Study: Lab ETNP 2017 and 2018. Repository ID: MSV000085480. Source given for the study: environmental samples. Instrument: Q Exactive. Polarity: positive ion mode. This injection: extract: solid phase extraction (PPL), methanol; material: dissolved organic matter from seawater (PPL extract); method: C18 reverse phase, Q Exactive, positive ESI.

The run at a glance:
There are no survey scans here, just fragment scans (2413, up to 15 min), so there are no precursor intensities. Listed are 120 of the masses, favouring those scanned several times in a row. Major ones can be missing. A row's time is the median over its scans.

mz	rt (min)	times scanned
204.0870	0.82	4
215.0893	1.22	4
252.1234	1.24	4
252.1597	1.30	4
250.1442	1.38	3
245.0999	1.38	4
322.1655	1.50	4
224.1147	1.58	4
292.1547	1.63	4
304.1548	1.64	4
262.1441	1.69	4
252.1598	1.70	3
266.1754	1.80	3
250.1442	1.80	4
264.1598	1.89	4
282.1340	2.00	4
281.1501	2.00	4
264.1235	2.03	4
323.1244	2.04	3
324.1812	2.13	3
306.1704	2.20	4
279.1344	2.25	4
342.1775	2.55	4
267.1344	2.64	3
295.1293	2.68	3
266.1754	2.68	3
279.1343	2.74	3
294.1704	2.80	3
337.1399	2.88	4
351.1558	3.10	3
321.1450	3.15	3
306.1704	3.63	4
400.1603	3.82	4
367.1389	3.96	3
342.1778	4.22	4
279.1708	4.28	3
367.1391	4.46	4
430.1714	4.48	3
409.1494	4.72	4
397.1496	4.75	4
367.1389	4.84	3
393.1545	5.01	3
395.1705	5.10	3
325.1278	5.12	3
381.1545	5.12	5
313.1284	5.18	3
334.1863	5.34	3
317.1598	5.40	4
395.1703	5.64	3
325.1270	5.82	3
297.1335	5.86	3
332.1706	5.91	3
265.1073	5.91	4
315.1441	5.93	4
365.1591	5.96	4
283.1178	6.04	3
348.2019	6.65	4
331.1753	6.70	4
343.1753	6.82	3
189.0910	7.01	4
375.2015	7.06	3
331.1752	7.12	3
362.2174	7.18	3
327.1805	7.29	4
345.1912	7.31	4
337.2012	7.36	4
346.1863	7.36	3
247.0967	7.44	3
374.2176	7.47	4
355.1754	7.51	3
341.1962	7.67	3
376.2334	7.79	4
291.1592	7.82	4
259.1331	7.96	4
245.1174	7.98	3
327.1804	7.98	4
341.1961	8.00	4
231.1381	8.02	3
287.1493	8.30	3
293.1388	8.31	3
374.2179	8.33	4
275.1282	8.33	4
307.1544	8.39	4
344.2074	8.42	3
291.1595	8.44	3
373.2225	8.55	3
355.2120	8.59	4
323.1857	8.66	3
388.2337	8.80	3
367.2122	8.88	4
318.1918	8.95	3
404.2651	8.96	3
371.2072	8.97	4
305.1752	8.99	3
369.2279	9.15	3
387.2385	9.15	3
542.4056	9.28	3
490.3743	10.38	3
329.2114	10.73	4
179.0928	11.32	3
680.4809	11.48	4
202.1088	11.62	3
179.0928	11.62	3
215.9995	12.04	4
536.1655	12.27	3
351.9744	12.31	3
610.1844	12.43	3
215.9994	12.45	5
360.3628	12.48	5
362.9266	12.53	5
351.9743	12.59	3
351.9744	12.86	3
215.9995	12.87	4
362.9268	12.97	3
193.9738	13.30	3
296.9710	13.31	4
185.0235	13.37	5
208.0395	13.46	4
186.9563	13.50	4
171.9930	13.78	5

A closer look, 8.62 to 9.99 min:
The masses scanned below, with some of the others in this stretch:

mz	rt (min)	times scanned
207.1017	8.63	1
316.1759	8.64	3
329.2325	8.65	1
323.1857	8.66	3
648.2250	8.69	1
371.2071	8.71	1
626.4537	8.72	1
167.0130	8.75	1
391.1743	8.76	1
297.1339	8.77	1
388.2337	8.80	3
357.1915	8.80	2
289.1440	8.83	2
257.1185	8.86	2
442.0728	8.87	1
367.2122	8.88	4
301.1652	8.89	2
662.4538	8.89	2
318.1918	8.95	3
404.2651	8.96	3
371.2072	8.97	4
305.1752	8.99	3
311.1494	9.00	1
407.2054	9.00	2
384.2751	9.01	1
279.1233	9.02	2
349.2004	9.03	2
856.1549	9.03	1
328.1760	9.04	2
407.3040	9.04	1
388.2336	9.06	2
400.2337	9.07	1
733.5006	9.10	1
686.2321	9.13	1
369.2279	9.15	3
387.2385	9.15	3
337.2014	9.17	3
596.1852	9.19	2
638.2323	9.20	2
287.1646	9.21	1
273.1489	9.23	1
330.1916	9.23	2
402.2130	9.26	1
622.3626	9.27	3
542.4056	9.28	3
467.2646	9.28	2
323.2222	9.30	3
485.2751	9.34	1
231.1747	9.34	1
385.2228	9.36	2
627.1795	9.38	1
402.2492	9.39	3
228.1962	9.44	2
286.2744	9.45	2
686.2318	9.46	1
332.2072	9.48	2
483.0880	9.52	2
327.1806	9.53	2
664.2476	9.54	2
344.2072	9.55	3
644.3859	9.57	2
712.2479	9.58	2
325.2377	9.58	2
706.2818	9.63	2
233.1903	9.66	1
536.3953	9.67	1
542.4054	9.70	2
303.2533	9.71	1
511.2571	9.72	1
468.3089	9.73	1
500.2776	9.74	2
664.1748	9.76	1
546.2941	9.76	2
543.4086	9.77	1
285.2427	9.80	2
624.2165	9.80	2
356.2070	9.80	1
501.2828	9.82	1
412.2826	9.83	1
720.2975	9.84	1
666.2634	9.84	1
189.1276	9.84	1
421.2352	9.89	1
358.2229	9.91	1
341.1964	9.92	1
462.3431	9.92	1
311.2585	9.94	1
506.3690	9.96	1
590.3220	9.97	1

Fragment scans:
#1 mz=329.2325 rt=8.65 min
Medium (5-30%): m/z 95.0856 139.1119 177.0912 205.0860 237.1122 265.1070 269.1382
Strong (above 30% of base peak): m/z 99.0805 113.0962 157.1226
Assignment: Tentative composition C18H33O5+.
Peak formulas, by exact mass: 95.0856 C7H11+; 99.0805 C6H11O+; 113.0962 C7H13O+; 139.1119 C9H15O+; 157.1226 C9H17O2+; 177.0912 C11H13O2+

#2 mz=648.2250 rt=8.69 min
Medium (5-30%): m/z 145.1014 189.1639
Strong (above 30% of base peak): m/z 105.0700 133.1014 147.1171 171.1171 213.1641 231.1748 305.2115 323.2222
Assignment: Fragments with one fitting formula: 171.1171 C13H15+, 147.1171 C11H15+, 145.1014 C11H13+, 133.1014 C10H13+, 105.0700 C8H9+. Formula candidates: C26H38N3O16+, score 0.30.

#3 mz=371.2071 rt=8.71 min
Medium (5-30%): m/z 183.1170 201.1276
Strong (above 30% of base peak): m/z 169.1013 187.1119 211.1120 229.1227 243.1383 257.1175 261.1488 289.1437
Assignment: C19H31O7+; most likely C19H30O7 as [M+H]+. No structure assigned.
Peak formulas, by exact mass: 169.1013 C13H13+; 183.1170 C14H15+; 187.1119 C13H15O+; 201.1276 C14H17O+; 243.1383 C16H19O2+; 257.1175 C16H17O3+; 261.1488 C16H21O3+; 289.1437 C17H21O4+

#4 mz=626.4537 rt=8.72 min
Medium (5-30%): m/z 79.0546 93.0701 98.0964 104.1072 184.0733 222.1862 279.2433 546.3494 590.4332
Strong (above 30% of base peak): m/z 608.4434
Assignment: Tentative composition C37H60N3O5+.
Structure candidates for C37H59N3O5 [M+H]+, most likely first: CCCCCC1C=CC(CCCCCC(C(=O)O)C(O)C2C=CC3C(Cc4ccnc(N)c4)C(CNCC)CC3(O)C2)C(O)C1 (0.14); CCCCCC1C=CC(CCCCCC(C(=O)O)C(O)CCC2(O)CC(CC3=CCNC(N)=C3)CC2Cc2ccc[nH]2)C(O)C1 (0.06); other (0.80)
Peak formulas, by exact mass: 79.0546 C6H7+; 93.0701 C7H9+; 98.0964 C6H12N+; 104.1072 C5H14NO+; 222.1862 C14H24NO+; 279.2433 C17H31N2O+; 590.4332 C37H56N3O3+ (2 H2O lost); 608.4434 C37H58N3O4+ (H2O lost)

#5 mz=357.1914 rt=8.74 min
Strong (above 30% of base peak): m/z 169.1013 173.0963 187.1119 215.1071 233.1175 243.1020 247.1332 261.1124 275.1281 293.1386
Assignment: C18H29O7+; most likely C18H28O7 as [M+H]+. No structure assigned.
Peak formulas, by exact mass: 169.1013 C13H13+; 173.0963 C12H13O+; 187.1119 C13H15O+; 243.1020 C15H15O3+; 247.1332 C15H19O3+; 261.1124 C15H17O4+; 275.1281 C16H19O4+; 293.1386 C16H21O5+

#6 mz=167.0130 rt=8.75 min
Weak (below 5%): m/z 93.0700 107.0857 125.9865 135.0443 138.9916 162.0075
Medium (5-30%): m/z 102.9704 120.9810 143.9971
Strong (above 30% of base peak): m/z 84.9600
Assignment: Likely inorganic or metal-containing ion.

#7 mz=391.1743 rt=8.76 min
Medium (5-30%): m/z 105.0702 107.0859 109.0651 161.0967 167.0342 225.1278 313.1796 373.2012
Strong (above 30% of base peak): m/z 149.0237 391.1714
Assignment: Fragments with one fitting formula: 109.0651 C7H9O+, 107.0859 C8H11+, 105.0702 C8H9+. Formula candidates: C21H27O7+, score 0.32.

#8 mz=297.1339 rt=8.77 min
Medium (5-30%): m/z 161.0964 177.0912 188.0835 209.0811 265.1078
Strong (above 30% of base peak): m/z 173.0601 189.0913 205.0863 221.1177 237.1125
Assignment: C15H21O6+; most likely C15H20O6 as [M+H]+. No structure assigned.
Peak formulas, by exact mass: 161.0964 C11H13O+; 177.0912 C11H13O2+; 188.0835 C12H12O2+•; 189.0913 C12H13O2+; 205.0863 C12H13O3+ (C3H8O3 lost); 209.0811 C11H13O4+ (C4H8O2 lost); 221.1177 C13H17O3+ (C2H4O3 lost); 237.1125 C13H17O4+ (C2H4O2 lost); 265.1078 C14H17O5+ (CH4O lost)

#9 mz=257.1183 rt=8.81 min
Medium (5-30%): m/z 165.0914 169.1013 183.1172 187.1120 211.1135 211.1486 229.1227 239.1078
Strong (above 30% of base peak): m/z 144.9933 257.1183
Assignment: Tentative composition C11H22NaO3S+.
Peak formulas, by exact mass: 144.9933 C3H6NaO3S+; 183.1172 C9H20NaS+ (C2H2O3 lost); 211.1135 C10H20NaOS+ (CH2O2 lost); 229.1227 C10H22NaO2S+ (CO lost); 239.1078 C11H20NaO2S+ (H2O lost); 257.1183 C11H22NaO3S+ precursor

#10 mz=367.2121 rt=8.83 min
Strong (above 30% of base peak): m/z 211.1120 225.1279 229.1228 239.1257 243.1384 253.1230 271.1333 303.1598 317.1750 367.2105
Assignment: C20H31O6+; most likely C20H30O6 as [M+H]+. No structure assigned.
Peak formulas, by exact mass: 253.1230 C17H17O2+; 271.1333 C17H19O3+; 303.1598 C18H23O4+; 317.1750 C19H25O4+; 367.2105 C20H31O6+ precursor

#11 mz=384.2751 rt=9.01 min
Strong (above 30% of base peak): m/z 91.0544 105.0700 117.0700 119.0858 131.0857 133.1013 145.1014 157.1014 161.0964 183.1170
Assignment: Ion formula C21H38NO5+; adduct and structure open.
Peak formulas, by exact mass: 91.0544 C7H7+; 105.0700 C8H9+; 117.0700 C9H9+; 119.0858 C9H11+; 131.0857 C10H11+; 133.1013 C10H13+; 145.1014 C11H13+; 157.1014 C12H13+; 161.0964 C11H13O+; 183.1170 C14H15+

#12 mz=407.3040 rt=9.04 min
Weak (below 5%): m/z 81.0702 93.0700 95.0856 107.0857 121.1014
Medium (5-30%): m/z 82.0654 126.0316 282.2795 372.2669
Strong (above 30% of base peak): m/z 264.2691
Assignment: Tentative composition C20H44N2O4P+. Another ion of the same compound would help confirm this.
Peak formulas, by exact mass: 82.0654 C5H8N+; 93.0700 C7H9+; 126.0316 C2H9NO3P+; 264.2691 C18H34N+; 282.2795 C18H36NO+; 372.2669 C20H39NO3P+ (H2O + NH3 lost)

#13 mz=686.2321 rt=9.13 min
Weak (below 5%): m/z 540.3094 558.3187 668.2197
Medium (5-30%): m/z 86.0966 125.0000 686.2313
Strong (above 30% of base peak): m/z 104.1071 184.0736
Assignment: Fragments with one fitting formula: 104.1071 C5H14NO+, 86.0966 C5H12N+.

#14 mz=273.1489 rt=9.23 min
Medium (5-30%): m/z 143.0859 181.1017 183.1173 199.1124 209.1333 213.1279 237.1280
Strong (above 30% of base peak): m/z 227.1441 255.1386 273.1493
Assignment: Level 3: related to the [M+H-2H2O]+ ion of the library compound, C=C1C(=O)OC2C1CCC(C)C(CCC(=O)O)C2(C)O, with +C2H2 (+26.0157 Da). Ion formula C17H21O3+. The formula is firmer than the structure.
Peak formulas, by exact mass: 143.0859 C11H11+; 181.1017 C14H13+ (C3H8O3 lost); 183.1173 C14H15+ (C3H6O3 lost); 199.1124 C14H15O+ (C3H6O2 lost); 209.1333 C16H17+ (CH2O2 + H2O lost); 213.1279 C15H17O+ (C2H4O2 lost); 227.1441 C16H19O+ (CH2O2 lost); 237.1280 C17H17O+ (2 H2O lost); 255.1386 C17H19O2+ (H2O lost); 273.1493 C17H21O3+ precursor

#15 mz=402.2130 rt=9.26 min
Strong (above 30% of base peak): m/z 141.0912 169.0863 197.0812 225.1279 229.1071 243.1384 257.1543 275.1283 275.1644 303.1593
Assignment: C19H32NO8+; most likely C19H28O8 as [M+NH4]+. No structure assigned.
Peak formulas, by exact mass: 141.0912 C8H13O2+; 169.0863 C9H13O3+; 197.0812 C10H13O4+; 225.1279 C16H17O+; 229.1071 C11H17O5+; 243.1384 C16H19O2+; 257.1543 C17H21O2+; 275.1283 C16H19O4+; 275.1644 C17H23O3+; 303.1593 C18H23O4+

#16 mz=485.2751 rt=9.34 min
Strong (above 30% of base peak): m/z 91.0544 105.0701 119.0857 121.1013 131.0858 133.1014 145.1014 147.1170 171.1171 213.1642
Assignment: A weak lead: MGMG 16:4, C25H40O9, [M+H]+.
Peak formulas, by exact mass: 91.0544 C7H7+; 105.0701 C8H9+; 119.0857 C9H11+; 121.1013 C9H13+; 131.0858 C10H11+; 133.1014 C10H13+; 145.1014 C11H13+; 147.1170 C11H15+; 171.1171 C13H15+; 213.1642 C16H21+

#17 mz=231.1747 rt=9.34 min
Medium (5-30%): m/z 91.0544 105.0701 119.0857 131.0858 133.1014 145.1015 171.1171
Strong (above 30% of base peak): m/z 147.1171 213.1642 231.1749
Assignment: Ion formula C16H23O+; adduct and structure open.
Peak formulas, by exact mass: 91.0544 C7H7+; 105.0701 C8H9+; 119.0857 C9H11+; 131.0858 C10H11+; 133.1014 C10H13+ (C6H10O lost); 145.1015 C11H13+ (C5H10O lost); 147.1171 C11H15+ (C5H8O lost); 171.1171 C13H15+ (C3H8O lost); 213.1642 C16H21+ (H2O lost); 231.1749 C16H23O+ precursor

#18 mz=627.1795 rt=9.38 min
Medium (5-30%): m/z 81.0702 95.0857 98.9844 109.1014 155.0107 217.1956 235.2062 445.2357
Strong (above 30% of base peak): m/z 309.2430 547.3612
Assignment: Fragments with one fitting formula: 109.1014 C8H13+, 95.0857 C7H11+, 81.0702 C6H9+.

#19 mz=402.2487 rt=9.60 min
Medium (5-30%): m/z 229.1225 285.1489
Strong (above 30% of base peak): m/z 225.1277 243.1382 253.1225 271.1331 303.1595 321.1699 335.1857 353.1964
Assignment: C20H36NO7+; most likely C20H32O7 as [M+NH4]+. No structure assigned.
Peak formulas, by exact mass: 271.1331 C17H19O3+; 285.1489 C18H21O3+; 303.1595 C18H23O4+; 321.1699 C18H25O5+; 335.1857 C19H27O5+; 353.1964 C19H29O6+

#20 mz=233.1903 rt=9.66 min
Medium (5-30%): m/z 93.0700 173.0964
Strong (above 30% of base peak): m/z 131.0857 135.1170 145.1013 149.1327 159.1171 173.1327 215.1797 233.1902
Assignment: Ion formula C16H25O+; adduct and structure open.
Peak formulas, by exact mass: 93.0700 C7H9+; 131.0857 C10H11+; 135.1170 C10H15+ (C6H10O lost); 145.1013 C11H13+ (C5H12O lost); 149.1327 C11H17+ (C5H8O lost); 159.1171 C12H15+ (C4H10O lost); 173.1327 C13H17+ (C3H8O lost); 215.1797 C16H23+ (H2O lost); 233.1902 C16H25O+ precursor

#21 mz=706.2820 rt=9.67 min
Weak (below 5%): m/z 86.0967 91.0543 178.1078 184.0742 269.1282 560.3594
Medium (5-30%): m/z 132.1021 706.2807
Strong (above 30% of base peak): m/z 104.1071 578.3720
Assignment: Fragments with one fitting formula: 132.1021 C6H14NO2+, 104.1071 C5H14NO+.

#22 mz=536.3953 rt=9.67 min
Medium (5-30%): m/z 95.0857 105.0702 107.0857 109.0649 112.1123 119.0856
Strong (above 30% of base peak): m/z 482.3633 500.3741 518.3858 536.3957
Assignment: C31H54NO6+; most likely C31H53NO6 as [M+H]+. No structure assigned.
Peak formulas, by exact mass: 95.0857 C7H11+; 105.0702 C8H9+; 107.0857 C8H11+; 109.0649 C7H9O+; 112.1123 C7H14N+; 119.0856 C9H11+; 482.3633 C31H48NO3+ (3 H2O lost); 500.3741 C31H50NO4+ (2 H2O lost); 518.3858 C31H52NO5+ (H2O lost); 536.3957 C31H54NO6+ precursor

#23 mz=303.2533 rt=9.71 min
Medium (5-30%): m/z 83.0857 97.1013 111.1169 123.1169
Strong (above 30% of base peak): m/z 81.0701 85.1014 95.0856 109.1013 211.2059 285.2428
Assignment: [M+H]+ of C17H34O4. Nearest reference: MG 14:0; the fit is partial. (monoacylglycerol).
Peak formulas, by exact mass: 81.0701 C6H9+; 83.0857 C6H11+; 85.1014 C6H13+; 95.0856 C7H11+; 97.1013 C7H13+; 109.1013 C8H13+; 111.1169 C8H15+; 123.1169 C9H15+; 211.2059 C14H27O+ (C3H8O3 lost); 285.2428 C17H33O3+ (H2O lost)

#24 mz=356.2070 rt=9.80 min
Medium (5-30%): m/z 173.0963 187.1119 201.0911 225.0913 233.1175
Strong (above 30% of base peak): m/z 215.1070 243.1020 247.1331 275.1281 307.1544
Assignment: C18H30NO6+; most likely C18H26O6 as [M+NH4]+. No structure assigned.
Peak formulas, by exact mass: 173.0963 C12H13O+; 187.1119 C13H15O+; 225.0913 C15H13O2+; 243.1020 C15H15O3+; 247.1331 C15H19O3+; 275.1281 C16H19O4+; 307.1544 C17H23O5+

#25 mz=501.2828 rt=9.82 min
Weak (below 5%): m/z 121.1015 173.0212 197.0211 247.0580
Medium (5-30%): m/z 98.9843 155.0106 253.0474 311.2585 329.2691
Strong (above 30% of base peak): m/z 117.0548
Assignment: A weak lead: LPG 16:0;O, C22H45O10P, [M+H]+.
Peak formulas, by exact mass: 98.9843 H4O4P+; 117.0548 C5H9O3+; 155.0106 C3H8O5P+; 173.0212 C3H10O6P+; 197.0211 C5H10O6P+; 253.0474 C8H14O7P+; 311.2585 C19H35O3+; 329.2691 C19H37O4+

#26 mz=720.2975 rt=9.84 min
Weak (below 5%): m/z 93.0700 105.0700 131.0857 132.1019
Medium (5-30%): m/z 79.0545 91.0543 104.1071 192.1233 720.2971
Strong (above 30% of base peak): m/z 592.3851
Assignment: Fragments with one fitting formula: 104.1071 C5H14NO+, 91.0543 C7H7+, 79.0545 C6H7+.

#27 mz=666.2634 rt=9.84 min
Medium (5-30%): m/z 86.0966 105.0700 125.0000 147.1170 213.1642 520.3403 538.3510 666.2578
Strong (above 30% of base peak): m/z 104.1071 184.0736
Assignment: Fragments with one fitting formula: 147.1170 C11H15+, 105.0700 C8H9+, 104.1071 C5H14NO+, 86.0966 C5H12N+.

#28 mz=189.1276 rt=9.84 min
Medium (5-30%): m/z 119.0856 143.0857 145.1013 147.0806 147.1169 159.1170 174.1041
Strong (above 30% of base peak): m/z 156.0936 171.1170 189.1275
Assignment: Ion formula C13H17O+; adduct and structure open.
Peak formulas, by exact mass: 119.0856 C9H11+ (C4H6O lost); 143.0857 C11H11+ (C2H6O lost); 145.1013 C11H13+ (C2H4O lost); 147.0806 C10H11O+ (C3H6 lost); 147.1169 C11H15+ (C2H2O lost); 156.0936 C12H12+•; 159.1170 C12H15+ (CH2O lost); 171.1170 C13H15+ (H2O lost); 189.1275 C13H17O+ precursor

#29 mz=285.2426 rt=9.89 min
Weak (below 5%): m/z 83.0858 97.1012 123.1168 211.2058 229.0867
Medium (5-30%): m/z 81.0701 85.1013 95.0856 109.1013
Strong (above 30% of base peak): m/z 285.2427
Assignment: Elutes with scan 23, and the two masses fit one molecule, C17H34O4, as [M+H]+ there and [M+H-H2O]+ here. So this ion is probably C17H33O3+.
Peak formulas, by exact mass: 81.0701 C6H9+; 83.0858 C6H11+; 85.1013 C6H13+; 95.0856 C7H11+; 97.1012 C7H13+; 109.1013 C8H13+; 123.1168 C9H15+; 211.2058 C14H27O+ (C3H6O2 lost); 285.2427 C17H33O3+ precursor

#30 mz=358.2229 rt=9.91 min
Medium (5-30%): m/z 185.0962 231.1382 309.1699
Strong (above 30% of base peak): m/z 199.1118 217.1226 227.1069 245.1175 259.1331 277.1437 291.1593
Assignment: C18H32NO6+; most likely C18H28O6 as [M+NH4]+. No structure assigned.
Peak formulas, by exact mass: 185.0962 C13H13O+; 227.1069 C15H15O2+; 231.1382 C15H19O2+; 245.1175 C15H17O3+; 259.1331 C16H19O3+; 277.1437 C16H21O4+; 291.1593 C17H23O4+; 309.1699 C17H25O5+

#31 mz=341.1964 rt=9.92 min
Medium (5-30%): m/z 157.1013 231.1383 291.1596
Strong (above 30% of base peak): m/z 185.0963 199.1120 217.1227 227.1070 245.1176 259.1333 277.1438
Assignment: Elutes with scan 30, and the two masses fit one molecule, C18H28O6, as [M+NH4]+ there and [M+H]+ here. So this ion is probably C18H29O6+.
Peak formulas, by exact mass: 157.1013 C12H13+; 185.0963 C13H13O+; 227.1070 C15H15O2+; 231.1383 C15H19O2+; 245.1176 C15H17O3+; 259.1333 C16H19O3+; 277.1438 C16H21O4+; 291.1596 C17H23O4+

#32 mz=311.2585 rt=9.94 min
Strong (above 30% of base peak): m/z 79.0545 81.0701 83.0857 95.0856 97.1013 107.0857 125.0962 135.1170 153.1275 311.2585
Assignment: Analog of FA 20:2; mass difference +1.9793, +O -CH2. Formula C19H34O3, [M+H]+. The formula is firmer than the structure.
Peak formulas, by exact mass: 79.0545 C6H7+; 81.0701 C6H9+; 83.0857 C6H11+; 95.0856 C7H11+; 97.1013 C7H13+; 107.0857 C8H11+; 125.0962 C8H13O+; 135.1170 C10H15+; 153.1275 C10H17O+; 311.2585 C19H35O3+ precursor

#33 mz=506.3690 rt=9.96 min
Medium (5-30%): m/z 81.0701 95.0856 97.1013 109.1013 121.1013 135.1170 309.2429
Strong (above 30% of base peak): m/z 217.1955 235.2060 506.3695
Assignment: Formula candidates: C26H52NO8+, score 0.74. If C26H52NO8+: peaks explained: 235.2060 C16H27O+, 217.1955 C16H25+, 135.1170 C10H15+, 121.1013 C9H13+, 109.1013 C8H13+, 97.1013 C7H13+, 95.0856 C7H11+, 81.0701 C6H9+.

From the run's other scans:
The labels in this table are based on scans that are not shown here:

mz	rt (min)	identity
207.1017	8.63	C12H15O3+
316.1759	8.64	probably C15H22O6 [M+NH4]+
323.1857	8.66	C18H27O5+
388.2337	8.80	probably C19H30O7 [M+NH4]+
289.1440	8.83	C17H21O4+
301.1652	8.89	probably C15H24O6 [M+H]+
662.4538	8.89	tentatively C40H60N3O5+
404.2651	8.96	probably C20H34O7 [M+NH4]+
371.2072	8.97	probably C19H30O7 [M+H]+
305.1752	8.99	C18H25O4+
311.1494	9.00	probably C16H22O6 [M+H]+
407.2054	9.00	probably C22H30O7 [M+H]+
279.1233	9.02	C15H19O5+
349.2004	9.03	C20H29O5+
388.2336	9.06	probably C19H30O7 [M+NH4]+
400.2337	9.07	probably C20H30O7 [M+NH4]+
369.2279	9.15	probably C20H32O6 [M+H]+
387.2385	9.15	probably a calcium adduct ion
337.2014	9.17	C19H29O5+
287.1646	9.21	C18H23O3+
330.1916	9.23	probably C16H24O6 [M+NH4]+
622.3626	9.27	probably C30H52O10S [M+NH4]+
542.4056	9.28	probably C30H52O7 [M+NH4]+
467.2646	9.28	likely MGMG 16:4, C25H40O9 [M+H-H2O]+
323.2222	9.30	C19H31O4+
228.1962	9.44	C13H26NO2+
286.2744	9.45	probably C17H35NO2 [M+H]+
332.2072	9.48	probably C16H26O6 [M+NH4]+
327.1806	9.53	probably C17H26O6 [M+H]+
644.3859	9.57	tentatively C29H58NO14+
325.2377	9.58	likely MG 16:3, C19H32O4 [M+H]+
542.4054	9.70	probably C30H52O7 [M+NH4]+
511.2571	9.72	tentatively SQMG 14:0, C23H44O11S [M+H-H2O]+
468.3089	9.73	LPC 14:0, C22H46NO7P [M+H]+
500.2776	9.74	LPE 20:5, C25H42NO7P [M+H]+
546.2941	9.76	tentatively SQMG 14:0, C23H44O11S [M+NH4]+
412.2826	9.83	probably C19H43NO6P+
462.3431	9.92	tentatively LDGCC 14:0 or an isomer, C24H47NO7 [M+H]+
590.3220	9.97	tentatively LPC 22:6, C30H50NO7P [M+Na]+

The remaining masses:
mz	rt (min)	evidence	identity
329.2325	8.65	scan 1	tentatively C18H33O5+
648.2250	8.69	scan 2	unknown
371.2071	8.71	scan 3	probably C19H30O7 [M+H]+
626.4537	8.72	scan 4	tentatively C37H60N3O5+
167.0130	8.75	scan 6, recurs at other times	probably an inorganic or metal-containing ion (perhaps background, or a peak's tail)
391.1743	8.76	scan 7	unknown
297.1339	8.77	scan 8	probably C15H20O6 [M+H]+
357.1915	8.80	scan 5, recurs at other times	probably C18H28O7 [M+H]+ (perhaps background, or a peak's tail)
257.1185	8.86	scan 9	tentatively C11H22NaO3S+
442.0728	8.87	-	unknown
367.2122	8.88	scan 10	probably C20H30O6 [M+H]+
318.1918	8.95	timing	probably [M+NH4]+ of the molecule that gives 301.1652 (C15H24O6)
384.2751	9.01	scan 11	C21H38NO5+
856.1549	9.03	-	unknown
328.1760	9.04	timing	probably [M+NH4]+ of the molecule that gives 311.1494 (C16H22O6)
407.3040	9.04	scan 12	tentatively C20H44N2O4P+
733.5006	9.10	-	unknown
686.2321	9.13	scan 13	unknown
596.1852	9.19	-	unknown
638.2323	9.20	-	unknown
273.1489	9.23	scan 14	C17H21O3+
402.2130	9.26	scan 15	probably C19H28O8 [M+NH4]+
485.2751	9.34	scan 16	tentatively MGMG 16:4, C25H40O9 [M+H]+
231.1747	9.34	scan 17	C16H23O+
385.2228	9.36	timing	probably [M+H]+ of the molecule that gives 402.2492 (C20H32O7)
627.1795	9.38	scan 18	unknown
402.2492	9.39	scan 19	probably C20H32O7 [M+NH4]+
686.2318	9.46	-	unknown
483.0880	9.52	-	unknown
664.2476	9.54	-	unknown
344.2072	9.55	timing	probably [M+NH4]+ of the molecule that gives 327.1806 (C17H26O6)
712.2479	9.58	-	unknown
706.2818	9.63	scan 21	unknown
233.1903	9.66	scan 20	C16H25O+
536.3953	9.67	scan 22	probably C31H53NO6 [M+H]+
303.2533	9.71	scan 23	tentatively MG 14:0 or an isomer, C17H34O4 [M+H]+
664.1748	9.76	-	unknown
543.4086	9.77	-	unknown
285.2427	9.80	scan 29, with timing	probably [M+H-H2O]+ of the molecule that gives 303.2533 (tentatively MG 14:0 or an isomer)
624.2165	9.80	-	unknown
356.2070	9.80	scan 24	probably C18H26O6 [M+NH4]+
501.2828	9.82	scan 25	tentatively LPG 16:0;O, C22H45O10P [M+H]+
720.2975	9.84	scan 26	unknown
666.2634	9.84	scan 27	unknown
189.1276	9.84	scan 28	C13H17O+
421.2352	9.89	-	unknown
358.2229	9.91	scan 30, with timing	probably [M+NH4]+ of the molecule that gives 341.1964 (C18H28O6)
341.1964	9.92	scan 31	probably C18H28O6 [M+H]+
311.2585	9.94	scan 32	probably C19H34O3 [M+H]+
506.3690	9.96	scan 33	unknown

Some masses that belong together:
- At 8.89 min, 2 masses probably come from one molecule, C15H24O6: 301.1652 [M+H]+ and 318.1918 [M+NH4]+.
- At 9.00 min, 2 masses probably come from one molecule, C16H22O6: 311.1494 [M+H]+ and 328.1760 [M+NH4]+.
- At 9.39 min, 2 masses probably come from one molecule, C20H32O7: 402.2492 [M+NH4]+ and 385.2228 [M+H]+.
- At 9.53 min, 2 masses probably come from one molecule, C17H26O6: 327.1806 [M+H]+ and 344.2072 [M+NH4]+.
- At 9.71 min, 2 masses probably come from one molecule, tentatively MG 14:0 or an isomer (C17H34O4): 303.2533 [M+H]+ and 285.2427 [M+H-H2O]+.
- At 9.92 min, 2 masses probably come from one molecule, C18H28O6: 341.1964 [M+H]+ and 358.2229 [M+NH4]+.